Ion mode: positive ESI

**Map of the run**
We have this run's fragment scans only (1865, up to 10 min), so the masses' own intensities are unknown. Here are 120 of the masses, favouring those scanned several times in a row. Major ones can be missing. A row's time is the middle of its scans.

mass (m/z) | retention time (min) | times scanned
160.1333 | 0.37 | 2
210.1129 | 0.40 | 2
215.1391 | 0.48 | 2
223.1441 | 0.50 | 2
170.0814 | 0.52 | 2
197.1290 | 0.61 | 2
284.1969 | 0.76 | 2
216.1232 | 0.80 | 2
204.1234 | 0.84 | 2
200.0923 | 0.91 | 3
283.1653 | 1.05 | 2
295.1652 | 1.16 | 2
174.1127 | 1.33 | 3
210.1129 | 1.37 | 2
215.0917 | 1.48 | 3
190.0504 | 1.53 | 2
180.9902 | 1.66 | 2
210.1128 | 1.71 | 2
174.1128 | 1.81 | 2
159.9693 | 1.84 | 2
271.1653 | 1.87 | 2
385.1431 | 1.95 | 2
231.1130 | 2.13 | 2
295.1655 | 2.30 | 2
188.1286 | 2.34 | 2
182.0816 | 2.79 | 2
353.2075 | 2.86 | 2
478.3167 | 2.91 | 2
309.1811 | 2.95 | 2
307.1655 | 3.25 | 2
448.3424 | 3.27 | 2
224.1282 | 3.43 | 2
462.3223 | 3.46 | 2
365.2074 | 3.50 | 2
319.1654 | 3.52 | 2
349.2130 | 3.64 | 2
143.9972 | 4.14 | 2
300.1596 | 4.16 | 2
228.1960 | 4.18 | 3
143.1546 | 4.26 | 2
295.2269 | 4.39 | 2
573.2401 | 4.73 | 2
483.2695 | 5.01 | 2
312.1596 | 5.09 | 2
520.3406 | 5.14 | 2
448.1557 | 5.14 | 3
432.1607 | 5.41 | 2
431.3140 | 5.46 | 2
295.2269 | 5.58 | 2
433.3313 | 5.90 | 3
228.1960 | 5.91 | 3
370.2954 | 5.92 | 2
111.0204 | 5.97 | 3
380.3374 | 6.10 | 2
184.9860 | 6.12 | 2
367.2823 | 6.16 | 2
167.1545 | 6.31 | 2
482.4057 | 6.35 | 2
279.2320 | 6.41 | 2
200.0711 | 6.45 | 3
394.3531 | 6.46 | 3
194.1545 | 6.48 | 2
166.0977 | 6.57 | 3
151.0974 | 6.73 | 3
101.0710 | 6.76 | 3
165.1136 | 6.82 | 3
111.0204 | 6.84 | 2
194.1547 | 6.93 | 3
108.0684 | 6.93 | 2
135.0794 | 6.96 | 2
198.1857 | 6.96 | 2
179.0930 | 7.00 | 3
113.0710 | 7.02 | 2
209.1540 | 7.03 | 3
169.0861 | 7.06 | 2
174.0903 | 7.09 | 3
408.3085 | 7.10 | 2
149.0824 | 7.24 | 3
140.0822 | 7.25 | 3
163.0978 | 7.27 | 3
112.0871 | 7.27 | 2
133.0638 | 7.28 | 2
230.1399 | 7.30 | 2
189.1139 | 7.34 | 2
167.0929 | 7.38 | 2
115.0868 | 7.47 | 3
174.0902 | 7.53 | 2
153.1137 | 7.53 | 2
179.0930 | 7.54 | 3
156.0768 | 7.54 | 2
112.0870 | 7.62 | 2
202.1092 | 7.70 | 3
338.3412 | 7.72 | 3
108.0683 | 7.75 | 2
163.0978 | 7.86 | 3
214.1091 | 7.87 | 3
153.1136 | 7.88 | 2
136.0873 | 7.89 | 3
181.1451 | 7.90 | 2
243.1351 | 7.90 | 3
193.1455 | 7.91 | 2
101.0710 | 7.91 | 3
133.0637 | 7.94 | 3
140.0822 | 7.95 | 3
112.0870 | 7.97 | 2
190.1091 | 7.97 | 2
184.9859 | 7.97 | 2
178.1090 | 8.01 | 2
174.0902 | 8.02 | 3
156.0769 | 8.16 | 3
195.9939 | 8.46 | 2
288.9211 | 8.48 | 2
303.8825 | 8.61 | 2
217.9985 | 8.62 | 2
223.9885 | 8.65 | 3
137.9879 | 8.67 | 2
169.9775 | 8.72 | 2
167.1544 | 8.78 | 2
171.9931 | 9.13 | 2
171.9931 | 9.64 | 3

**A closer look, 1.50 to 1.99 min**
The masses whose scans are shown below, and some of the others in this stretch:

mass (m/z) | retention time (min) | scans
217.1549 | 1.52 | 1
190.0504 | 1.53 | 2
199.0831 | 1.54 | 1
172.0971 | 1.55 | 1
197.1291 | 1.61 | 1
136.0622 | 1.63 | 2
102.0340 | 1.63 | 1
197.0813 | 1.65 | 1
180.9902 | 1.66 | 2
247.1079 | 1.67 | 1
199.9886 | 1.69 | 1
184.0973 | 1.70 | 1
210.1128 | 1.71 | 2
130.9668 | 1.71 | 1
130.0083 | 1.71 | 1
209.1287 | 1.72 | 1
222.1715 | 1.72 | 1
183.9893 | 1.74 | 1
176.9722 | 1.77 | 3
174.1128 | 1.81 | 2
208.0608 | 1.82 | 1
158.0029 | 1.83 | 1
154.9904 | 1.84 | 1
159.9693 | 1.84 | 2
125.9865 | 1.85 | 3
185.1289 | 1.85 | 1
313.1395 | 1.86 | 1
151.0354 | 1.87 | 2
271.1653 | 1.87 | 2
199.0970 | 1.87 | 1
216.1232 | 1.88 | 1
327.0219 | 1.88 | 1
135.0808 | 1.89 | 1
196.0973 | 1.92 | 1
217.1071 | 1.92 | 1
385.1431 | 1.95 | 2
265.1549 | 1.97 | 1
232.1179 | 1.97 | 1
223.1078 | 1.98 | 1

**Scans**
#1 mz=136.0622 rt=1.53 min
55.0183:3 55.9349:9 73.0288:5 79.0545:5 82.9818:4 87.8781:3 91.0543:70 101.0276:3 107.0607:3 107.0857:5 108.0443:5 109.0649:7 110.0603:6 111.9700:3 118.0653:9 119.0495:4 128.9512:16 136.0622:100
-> Tentative composition C5H6N5+.

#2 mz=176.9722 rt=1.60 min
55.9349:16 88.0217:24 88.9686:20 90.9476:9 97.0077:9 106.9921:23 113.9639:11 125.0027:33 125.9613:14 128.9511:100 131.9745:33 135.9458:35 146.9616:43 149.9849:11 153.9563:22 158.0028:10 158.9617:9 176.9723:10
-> Likely inorganic or metal-containing ion. Estimated probability 0.80.

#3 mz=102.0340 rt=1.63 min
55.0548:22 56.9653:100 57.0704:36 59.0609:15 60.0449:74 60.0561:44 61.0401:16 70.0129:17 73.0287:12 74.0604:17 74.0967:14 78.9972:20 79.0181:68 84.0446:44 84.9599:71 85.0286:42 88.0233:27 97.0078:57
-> No confident formula. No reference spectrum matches.

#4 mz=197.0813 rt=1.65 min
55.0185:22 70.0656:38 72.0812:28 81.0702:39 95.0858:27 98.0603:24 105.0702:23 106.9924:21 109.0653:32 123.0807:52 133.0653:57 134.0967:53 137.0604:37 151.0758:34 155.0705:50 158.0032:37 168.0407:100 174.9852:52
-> Losses from the precursor: C2H2O to 155.0705, C2H4O2 to 137.0604, CH2O2 + H2O to 133.0653, C2H2O3 to 123.0807. Low-mass fragments fit 168.0407 C6H6N3O3+, 155.0705 C8H11O3+, 151.0758 C9H11O2+, 137.0604 C8H9O2+, 134.0967 C9H12N+, 123.0807 C8H11O+, 109.0653 C7H9O+, 105.0702 C8H9+, 95.0858 C7H11+, 81.0702 C6H9+, 55.0185 C3H3O+. No confident formula. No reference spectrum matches.

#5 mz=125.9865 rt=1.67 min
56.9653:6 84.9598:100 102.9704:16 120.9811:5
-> Probably not a sample metabolite as such: calcium adduct ion, CaC3H4NO2+. Estimated probability 0.65.

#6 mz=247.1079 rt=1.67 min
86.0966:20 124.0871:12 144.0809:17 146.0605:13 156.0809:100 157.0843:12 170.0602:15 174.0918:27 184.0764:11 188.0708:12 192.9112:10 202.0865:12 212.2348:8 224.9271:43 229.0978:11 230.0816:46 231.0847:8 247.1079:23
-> Ion C13H15N2O3+, likely [M+H]+ of C13H14N2O3; structure open. Estimated probability 0.89.
Annotated peaks: 144.0809 C10H10N+ loss of C3H5NO3; 146.0605 C9H8NO+ loss of C4H7NO2; 156.0809 C11H10N+ loss of C2H5NO3; 170.0602 C11H8NO+ loss of C2H7NO2; 174.0918 C11H12NO+ loss of C2H3NO2; 184.0764 C12H10NO+ loss of CH5NO2; 188.0708 C11H10NO2+ loss of C2H5NO; 202.0865 C12H12NO2+ loss of CH3NO; 229.0978 C13H13N2O2+ loss of H2O; 230.0816 C13H12NO3+ loss of NH3; 247.1079 C13H15N2O3+ precursor
Candidates for C13H14N2O3 [M+H]+, with the chance of each: O=C(O)C1Cc2c([nH]c3ccccc23)C(CO)N1, p=0.28; N-Acetyltryptophan, CC(=O)NC(Cc1c[nH]c2ccccc12)C(=O)O, p=0.04; not listed, p=0.68

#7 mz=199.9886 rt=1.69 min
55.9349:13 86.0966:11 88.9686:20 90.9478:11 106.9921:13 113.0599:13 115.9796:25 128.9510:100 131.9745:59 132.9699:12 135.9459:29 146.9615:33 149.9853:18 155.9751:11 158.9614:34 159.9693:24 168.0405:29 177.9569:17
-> Likely inorganic or metal-containing ion. Estimated probability 0.80.

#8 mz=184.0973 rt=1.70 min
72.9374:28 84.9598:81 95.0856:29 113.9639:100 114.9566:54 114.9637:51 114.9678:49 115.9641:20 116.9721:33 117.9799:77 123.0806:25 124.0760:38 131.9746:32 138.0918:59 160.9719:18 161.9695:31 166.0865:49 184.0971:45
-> Tentative composition C9H14NO3+. Much of the strong signal is not assigned to this ion.

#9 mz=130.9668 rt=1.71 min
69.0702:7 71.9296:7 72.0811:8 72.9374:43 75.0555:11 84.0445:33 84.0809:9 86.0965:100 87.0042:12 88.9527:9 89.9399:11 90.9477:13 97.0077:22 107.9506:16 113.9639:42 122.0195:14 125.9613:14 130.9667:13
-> Probably not a sample metabolite as such: iron adduct ion, FeC2H5NO2+. Estimated probability 0.97.

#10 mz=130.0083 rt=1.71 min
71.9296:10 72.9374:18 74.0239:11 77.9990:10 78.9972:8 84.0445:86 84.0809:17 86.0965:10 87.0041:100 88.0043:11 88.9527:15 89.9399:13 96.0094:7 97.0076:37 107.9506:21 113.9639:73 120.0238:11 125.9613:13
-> No confident formula. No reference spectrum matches.

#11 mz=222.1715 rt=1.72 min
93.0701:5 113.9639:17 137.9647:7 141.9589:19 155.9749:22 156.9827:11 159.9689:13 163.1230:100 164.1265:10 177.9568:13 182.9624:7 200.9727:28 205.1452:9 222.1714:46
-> Ion C11H20N5+, likely [M+H]+ of C11H19N5; structure open.

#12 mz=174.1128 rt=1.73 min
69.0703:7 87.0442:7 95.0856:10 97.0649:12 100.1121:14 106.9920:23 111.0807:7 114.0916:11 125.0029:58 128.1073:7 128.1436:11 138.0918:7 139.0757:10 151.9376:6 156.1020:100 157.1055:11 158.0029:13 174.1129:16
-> Ion C8H16NO3+, likely [M+H]+ of C8H15NO3; structure open. Estimated probability 0.78.
Annotated peaks: 69.0703 C5H9+ loss of C3H7NO3; 87.0442 C4H7O2+ loss of C4H9NO; 95.0856 C7H11+ loss of CH5NO3; 97.0649 C6H9O+ loss of C2H7NO2; 100.1121 C6H14N+ loss of C2H2O3; 111.0807 C7H11O+ loss of CH5NO2; 114.0916 C6H12NO+ loss of C2H4O2; 128.1073 C7H14NO+ loss of CH2O2; 138.0918 C8H12NO+ loss of 2 H2O; 139.0757 C8H11O2+ loss of H2O + NH3; 156.1020 C8H14NO2+ loss of H2O; 174.1129 C8H16NO3+ precursor

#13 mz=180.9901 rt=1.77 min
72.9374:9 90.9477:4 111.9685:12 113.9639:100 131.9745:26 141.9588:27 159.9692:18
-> Likely inorganic or metal-containing ion. Estimated probability 0.80.

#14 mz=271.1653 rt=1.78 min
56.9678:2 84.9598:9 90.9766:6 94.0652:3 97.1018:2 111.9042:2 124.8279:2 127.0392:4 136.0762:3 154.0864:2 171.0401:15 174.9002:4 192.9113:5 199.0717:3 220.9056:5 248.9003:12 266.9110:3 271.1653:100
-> Tentative composition C13H23N2O4+. This scan alone may not settle the call.

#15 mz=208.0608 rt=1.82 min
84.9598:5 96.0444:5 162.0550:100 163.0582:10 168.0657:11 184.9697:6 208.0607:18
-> Ion C10H10NO4+, likely [M+H]+ of C10H9NO4; structure open. Estimated probability 0.89.
Annotated peaks: 96.0444 C5H6NO+ loss of C5H4O3; 162.0550 C9H8NO2+ loss of CH2O2; 208.0607 C10H10NO4+ precursor

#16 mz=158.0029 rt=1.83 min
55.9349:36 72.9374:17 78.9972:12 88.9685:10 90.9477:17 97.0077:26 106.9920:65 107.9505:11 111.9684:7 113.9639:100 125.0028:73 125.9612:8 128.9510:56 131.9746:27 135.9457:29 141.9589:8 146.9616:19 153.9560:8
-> Likely inorganic or metal-containing ion. This scan alone may not settle the call. Estimated probability 0.78.

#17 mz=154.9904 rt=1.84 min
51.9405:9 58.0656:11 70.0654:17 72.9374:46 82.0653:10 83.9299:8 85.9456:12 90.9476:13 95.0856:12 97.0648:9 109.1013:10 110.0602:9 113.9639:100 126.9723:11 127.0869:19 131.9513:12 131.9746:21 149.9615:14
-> Likely inorganic or metal-containing ion. Estimated probability 0.80.

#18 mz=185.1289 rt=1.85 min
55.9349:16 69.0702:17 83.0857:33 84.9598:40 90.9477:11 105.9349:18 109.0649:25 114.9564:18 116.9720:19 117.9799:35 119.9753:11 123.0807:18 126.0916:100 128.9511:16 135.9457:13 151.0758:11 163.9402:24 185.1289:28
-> Composition C9H17N2O2+; not identified further. This scan alone may not settle the call.

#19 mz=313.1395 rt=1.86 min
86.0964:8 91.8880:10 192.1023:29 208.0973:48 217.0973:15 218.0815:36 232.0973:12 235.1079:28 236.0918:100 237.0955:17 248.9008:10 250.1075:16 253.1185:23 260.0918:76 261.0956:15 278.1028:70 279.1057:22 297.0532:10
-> Ion C14H21N2O6+, likely [M+H]+ of C14H20N2O6; structure open. Estimated probability 0.83.
Annotated peaks: 86.0964 C5H12N+; 192.1023 C11H14NO2+ loss of C3H7NO4; 208.0973 C11H14NO3+ loss of C3H7NO3; 217.0973 C12H13N2O2+; 218.0815 C12H12NO3+; 232.0973 C13H14NO3+; 235.1079 C12H15N2O3+ loss of C2H6O3; 236.0918 C12H14NO4+ loss of C2H7NO2; 250.1075 C13H16NO4+ loss of CH5NO2; 253.1185 C12H17N2O4+ loss of C2H4O2; 260.0918 C14H14NO4+ loss of 2 H2O + NH3; 278.1028 C14H16NO5+ loss of H2O + NH3

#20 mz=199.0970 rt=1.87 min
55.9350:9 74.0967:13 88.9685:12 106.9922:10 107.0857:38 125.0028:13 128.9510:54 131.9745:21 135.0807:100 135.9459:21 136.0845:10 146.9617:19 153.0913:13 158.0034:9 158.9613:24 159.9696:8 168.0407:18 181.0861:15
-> Composition C10H15O4+; not identified further. This scan alone may not settle the call. Much of the strong signal is not assigned to this ion.

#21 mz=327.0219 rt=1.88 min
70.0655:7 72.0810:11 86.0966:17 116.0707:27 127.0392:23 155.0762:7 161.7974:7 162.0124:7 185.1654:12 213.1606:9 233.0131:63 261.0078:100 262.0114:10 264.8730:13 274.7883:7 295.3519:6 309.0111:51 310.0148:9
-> [M+H]+ of C11H10N4O4S2, probably Hirudonucleodisulfide b, CSc1c(C(O)CO)sc2nc3[nH]c(=O)[nH]c(=O)c3nc12. Estimated probability 0.73.
Annotated peaks: 127.0392 C6H7O3+ loss of C5H4N4OS2; 162.0124 C7H4N3S+ loss of C4H7NO4S; 233.0131 C9H5N4O2S+ loss of C2H6O2S; 309.0111 C11H9N4O3S2+ loss of H2O
Candidates for C11H10N4O4S2 [M+H]+, with the chance of each: Hirudonucleodisulfide b, CSc1c(C(O)CO)sc2nc3[nH]c(=O)[nH]c(=O)c3nc12, p=0.73; not listed, p=0.27

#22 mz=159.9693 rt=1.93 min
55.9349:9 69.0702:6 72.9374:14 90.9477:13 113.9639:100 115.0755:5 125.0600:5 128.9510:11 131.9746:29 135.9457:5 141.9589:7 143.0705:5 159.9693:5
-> Likely inorganic or metal-containing ion. Estimated probability 0.80.

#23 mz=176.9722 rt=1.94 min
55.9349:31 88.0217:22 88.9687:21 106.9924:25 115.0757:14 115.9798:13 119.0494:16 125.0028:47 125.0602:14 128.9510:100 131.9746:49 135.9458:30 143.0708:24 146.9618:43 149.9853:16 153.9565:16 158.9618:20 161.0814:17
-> Likely inorganic or metal-containing ion. Estimated probability 0.80.

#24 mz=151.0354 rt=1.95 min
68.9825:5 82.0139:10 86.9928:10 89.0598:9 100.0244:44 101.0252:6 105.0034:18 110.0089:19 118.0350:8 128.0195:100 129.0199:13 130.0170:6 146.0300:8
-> Probably not a sample metabolite as such: magnesium adduct ion, MgC5H7N2O2+. Estimated probability 0.79.

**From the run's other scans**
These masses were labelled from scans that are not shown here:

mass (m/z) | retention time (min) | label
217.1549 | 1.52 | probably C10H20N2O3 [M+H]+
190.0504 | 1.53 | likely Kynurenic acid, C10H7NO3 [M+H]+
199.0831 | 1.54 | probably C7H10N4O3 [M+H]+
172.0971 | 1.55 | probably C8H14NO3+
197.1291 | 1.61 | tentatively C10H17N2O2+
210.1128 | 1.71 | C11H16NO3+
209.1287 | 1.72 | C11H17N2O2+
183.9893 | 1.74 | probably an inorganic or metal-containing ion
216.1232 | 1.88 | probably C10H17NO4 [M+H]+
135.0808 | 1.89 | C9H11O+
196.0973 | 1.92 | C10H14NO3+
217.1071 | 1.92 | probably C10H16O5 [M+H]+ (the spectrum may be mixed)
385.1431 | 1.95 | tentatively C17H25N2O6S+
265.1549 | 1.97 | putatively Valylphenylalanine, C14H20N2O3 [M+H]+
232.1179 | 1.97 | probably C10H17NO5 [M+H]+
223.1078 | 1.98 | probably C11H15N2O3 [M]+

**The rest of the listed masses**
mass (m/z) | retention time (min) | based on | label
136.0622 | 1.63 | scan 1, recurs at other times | tentatively C5H6N5+ (perhaps background, or a peak's tail)
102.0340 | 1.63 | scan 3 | unassigned
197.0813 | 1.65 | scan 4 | unassigned
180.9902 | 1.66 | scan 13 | probably an inorganic or metal-containing ion
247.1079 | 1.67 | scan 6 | probably C13H14N2O3 [M+H]+
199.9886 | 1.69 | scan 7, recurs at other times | probably an inorganic or metal-containing ion (perhaps background, or a peak's tail)
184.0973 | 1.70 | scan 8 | tentatively C9H14NO3+ (the spectrum may be mixed)
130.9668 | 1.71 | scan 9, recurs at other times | probably an iron adduct ion (perhaps background, or a peak's tail)
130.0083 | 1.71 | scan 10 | unassigned
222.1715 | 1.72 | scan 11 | probably C11H19N5 [M+H]+
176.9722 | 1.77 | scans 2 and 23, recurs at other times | probably an inorganic or metal-containing ion (perhaps background, or a peak's tail)
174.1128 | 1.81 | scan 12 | probably C8H15NO3 [M+H]+
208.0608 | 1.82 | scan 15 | probably C10H9NO4 [M+H]+
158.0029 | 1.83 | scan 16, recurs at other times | probably an inorganic or metal-containing ion (perhaps background, or a peak's tail)
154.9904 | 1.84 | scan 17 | probably an inorganic or metal-containing ion
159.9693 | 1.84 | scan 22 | probably an inorganic or metal-containing ion
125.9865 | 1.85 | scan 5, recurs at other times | probably a calcium adduct ion (perhaps background, or a peak's tail)
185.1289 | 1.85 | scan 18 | probably C9H17N2O2+
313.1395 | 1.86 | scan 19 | probably C14H20N2O6 [M+H]+
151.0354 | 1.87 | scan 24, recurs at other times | probably a magnesium adduct ion (perhaps background, or a peak's tail)
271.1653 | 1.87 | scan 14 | tentatively C13H23N2O4+
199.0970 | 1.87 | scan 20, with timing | probably [M+H-NH3]+ of the molecule that gives 216.1232 (C10H17NO4)
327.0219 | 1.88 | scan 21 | likely Hirudonucleodisulfide b, C11H10N4O4S2 [M+H]+

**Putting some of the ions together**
- At 1.88 min, 2 masses probably come from one molecule, C10H17NO4: 216.1232 [M+H]+ and 199.0970 [M+H-NH3]+.